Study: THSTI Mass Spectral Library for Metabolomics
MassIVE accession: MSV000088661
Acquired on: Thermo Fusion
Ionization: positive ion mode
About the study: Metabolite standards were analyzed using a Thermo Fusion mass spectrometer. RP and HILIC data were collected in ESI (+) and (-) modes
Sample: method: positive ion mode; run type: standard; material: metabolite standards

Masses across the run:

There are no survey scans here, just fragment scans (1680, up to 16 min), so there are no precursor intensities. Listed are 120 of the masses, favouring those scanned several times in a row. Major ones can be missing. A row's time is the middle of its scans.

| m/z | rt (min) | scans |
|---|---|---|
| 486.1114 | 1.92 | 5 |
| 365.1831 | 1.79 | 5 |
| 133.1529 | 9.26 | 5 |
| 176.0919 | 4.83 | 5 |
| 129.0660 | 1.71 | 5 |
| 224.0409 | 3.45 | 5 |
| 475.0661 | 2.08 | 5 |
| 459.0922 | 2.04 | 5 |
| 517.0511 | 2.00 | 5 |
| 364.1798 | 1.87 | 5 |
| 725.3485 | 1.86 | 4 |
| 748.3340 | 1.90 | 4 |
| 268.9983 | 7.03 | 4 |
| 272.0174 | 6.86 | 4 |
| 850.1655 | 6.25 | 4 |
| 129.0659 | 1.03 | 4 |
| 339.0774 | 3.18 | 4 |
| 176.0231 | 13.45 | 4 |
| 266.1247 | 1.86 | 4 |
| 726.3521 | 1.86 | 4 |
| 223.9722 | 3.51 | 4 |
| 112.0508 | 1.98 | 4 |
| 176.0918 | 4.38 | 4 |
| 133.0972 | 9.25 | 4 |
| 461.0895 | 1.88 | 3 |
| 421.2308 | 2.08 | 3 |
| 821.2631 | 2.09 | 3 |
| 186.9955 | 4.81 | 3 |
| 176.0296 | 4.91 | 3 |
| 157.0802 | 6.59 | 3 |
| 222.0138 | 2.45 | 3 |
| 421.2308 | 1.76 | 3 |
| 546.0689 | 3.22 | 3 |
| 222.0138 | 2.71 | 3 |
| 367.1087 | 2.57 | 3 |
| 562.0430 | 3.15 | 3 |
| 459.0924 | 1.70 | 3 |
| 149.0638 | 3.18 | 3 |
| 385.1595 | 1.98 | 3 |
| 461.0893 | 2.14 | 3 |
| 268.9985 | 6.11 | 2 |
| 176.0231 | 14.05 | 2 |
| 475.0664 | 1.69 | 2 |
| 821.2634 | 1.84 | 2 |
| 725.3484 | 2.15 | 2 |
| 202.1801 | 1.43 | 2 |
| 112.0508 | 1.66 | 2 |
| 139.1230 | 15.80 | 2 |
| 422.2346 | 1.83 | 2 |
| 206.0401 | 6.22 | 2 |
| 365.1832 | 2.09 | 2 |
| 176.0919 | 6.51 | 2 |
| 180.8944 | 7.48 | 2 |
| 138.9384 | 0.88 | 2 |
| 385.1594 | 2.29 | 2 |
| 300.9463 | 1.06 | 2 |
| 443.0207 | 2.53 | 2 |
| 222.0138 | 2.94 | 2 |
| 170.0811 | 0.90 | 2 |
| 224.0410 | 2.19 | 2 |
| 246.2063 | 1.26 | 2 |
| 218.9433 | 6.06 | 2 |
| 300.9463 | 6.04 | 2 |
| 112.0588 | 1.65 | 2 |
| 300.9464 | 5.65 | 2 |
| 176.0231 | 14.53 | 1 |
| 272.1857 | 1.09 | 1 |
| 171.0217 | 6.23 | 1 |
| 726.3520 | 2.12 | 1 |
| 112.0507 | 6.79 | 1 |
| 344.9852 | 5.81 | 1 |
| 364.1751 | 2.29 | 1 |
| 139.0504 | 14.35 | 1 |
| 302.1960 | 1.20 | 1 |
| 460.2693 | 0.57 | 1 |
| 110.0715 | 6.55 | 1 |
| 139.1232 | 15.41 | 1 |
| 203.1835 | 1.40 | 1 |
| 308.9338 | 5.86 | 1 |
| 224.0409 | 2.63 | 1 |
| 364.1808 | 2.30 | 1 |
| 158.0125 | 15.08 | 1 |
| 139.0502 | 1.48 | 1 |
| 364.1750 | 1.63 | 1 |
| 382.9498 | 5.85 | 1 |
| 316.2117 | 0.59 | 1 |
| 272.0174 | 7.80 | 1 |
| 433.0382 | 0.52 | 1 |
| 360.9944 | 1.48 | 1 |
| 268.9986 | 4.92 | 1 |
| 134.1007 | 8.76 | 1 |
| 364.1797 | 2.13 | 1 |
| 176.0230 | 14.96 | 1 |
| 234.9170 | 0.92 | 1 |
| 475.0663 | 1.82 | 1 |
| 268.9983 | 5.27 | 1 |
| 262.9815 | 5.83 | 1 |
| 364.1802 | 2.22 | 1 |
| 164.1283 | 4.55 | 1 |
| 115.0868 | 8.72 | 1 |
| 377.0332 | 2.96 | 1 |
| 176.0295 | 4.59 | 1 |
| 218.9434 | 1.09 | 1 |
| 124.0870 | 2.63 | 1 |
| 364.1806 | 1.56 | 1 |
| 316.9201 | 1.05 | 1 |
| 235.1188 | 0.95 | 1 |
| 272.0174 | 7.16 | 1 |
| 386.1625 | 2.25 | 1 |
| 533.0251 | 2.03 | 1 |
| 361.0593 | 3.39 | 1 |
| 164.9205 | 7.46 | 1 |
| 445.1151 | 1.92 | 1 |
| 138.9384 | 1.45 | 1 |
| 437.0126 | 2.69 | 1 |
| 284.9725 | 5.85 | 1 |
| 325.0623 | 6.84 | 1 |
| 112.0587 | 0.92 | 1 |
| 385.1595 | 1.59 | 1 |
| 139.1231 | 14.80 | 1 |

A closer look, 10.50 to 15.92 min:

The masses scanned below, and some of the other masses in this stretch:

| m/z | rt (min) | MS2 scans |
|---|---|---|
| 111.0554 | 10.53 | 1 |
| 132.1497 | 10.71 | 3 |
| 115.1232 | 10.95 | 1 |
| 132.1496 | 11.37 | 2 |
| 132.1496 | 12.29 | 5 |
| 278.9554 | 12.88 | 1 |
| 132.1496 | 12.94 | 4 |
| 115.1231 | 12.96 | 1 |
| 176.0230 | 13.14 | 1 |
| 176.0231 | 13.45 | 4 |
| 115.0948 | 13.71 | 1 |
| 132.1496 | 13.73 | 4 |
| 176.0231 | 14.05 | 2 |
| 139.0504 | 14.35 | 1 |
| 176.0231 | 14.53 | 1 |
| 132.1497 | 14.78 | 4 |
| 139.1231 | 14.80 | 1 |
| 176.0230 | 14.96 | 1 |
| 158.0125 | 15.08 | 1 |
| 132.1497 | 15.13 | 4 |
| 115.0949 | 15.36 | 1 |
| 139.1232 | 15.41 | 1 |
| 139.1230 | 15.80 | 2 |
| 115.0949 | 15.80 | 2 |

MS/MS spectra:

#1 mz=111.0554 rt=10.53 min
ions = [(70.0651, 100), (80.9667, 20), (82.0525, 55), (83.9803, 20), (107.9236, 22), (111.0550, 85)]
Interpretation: Best ion formula, uncertain: C5H7N2O+.

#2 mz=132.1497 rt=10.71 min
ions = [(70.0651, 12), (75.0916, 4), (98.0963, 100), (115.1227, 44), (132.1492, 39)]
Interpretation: C6H17N3, seen as [M+H]+; assigned to Bis(3-aminopropyl)amine, NCCCNCCCN. Some main peaks are unassigned, so the spectrum may be mixed.

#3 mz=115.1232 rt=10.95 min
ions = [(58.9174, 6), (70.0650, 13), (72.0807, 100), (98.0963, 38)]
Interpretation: Composition C6H15N2+; not identified further.
Fragment ions: 98.0963: C6H12N+ (loss of NH3); 72.0807: C4H10N+ (loss of C2H5N); 70.0650: C4H8N+ (loss of C2H7N)

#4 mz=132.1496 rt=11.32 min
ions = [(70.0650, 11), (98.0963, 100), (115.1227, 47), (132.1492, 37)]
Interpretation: C6H17N3, seen as [M+H]+; assigned to Bis(3-aminopropyl)amine, NCCCNCCCN. Some main peaks are unassigned, so the spectrum may be mixed.

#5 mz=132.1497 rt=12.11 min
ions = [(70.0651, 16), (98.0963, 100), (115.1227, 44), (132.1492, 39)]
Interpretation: C6H17N3, seen as [M+H]+; assigned to Bis(3-aminopropyl)amine, NCCCNCCCN. Some main peaks are unassigned, so the spectrum may be mixed.

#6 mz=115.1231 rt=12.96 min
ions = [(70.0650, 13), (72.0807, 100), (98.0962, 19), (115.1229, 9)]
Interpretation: Composition C6H15N2+; not identified further.
Fragment ions: 115.1229: C6H15N2+ precursor; 98.0962: C6H12N+ (loss of NH3); 72.0807: C4H10N+ (loss of C2H5N); 70.0650: C4H8N+ (loss of C2H7N)

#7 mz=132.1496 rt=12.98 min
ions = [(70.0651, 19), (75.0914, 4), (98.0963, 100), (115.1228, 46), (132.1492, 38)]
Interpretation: C6H17N3, seen as [M+H]+; assigned to Bis(3-aminopropyl)amine, NCCCNCCCN.

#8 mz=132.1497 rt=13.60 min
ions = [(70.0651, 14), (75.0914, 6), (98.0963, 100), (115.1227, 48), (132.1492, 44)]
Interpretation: C6H17N3, seen as [M+H]+; assigned to Bis(3-aminopropyl)amine, NCCCNCCCN.

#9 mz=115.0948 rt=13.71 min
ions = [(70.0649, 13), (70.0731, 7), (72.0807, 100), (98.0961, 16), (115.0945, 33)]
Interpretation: [M+H]+ of C6H11NO; best candidate, uncertain: Caprolactam, OC1=NCCCCC1. What was isolated is the M+1 isotope of that ion.

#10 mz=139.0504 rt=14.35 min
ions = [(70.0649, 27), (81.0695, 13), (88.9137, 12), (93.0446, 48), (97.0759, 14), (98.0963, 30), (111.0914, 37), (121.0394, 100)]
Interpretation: Ion C6H7N2O2+, likely [M+H]+ of C6H6N2O2; structure open.
Fragment ions: 121.0394: C6H5N2O+ (loss of H2O); 93.0446: C5H5N2+ (loss of CH2O2)
Ranked candidates for C6H6N2O2 [M+H]+: Urocanic acid, O=C(O)C=Cc1cnc[nH]1, p=36%; 2-aminonicotinic acid, Nc1ncccc1C(=O)O, p=5%; other, p=59%

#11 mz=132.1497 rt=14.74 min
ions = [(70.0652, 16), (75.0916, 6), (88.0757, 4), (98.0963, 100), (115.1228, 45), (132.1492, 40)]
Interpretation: C6H17N3, seen as [M+H]+; assigned to Bis(3-aminopropyl)amine, NCCCNCCCN.

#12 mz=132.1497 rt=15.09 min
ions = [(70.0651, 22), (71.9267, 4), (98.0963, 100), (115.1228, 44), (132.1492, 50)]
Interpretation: C6H17N3, seen as [M+H]+; assigned to Bis(3-aminopropyl)amine, NCCCNCCCN.

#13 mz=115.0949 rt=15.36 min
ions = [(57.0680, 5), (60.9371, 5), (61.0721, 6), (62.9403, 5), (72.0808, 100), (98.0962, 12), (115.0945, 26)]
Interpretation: No confident match or formula.

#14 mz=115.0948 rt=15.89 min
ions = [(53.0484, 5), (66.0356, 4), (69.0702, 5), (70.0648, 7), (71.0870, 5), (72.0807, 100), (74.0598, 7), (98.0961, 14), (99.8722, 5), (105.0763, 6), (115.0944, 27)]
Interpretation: [M+H]+ of C6H11NO; best candidate, uncertain: Caprolactam, OC1=NCCCCC1. What was isolated is the M+1 isotope of that ion.

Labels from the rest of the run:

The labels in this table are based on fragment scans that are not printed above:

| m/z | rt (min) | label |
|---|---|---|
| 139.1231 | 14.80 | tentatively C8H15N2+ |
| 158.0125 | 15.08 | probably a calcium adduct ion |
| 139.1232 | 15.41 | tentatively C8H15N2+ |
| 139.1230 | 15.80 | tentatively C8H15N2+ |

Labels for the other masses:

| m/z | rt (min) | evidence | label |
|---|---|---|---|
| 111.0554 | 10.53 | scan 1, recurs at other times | tentatively C5H7N2O+ (perhaps background, or a peak's tail) |
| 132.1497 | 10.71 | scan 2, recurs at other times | likely Bis(3-aminopropyl)amine, C6H17N3 [M+H]+ (the spectrum may be mixed), usually a lab contaminant (perhaps background, or a peak's tail) |
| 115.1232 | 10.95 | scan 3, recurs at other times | C6H15N2+ (perhaps background, or a peak's tail) |
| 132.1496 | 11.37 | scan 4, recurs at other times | likely Bis(3-aminopropyl)amine, C6H17N3 [M+H]+ (the spectrum may be mixed), usually a lab contaminant (perhaps background, or a peak's tail) |
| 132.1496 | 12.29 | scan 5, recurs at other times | likely Bis(3-aminopropyl)amine, C6H17N3 [M+H]+ (the spectrum may be mixed), usually a lab contaminant (perhaps background, or a peak's tail) |
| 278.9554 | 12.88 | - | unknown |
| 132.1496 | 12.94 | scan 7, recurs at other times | likely Bis(3-aminopropyl)amine, C6H17N3 [M+H]+, usually a lab contaminant (perhaps background, or a peak's tail) |
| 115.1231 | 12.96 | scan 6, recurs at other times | C6H15N2+ (perhaps background, or a peak's tail) |
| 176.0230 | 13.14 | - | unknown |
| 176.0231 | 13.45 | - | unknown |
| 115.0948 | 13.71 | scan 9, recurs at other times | perhaps an isotope peak of C6H12NO+ (perhaps background, or a peak's tail) |
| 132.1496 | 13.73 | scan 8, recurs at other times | likely Bis(3-aminopropyl)amine, C6H17N3 [M+H]+, usually a lab contaminant (perhaps background, or a peak's tail) |
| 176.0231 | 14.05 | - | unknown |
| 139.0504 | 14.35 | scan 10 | probably C6H6N2O2 [M+H]+ |
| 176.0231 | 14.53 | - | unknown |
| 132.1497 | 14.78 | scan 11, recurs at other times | likely Bis(3-aminopropyl)amine, C6H17N3 [M+H]+, usually a lab contaminant (perhaps background, or a peak's tail) |
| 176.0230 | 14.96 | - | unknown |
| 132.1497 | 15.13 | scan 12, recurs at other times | likely Bis(3-aminopropyl)amine, C6H17N3 [M+H]+, usually a lab contaminant (perhaps background, or a peak's tail) |
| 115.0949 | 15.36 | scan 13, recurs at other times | unknown (perhaps background, or a peak's tail) |
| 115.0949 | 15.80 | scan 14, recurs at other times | perhaps an isotope peak of C6H12NO+ (perhaps background, or a peak's tail) |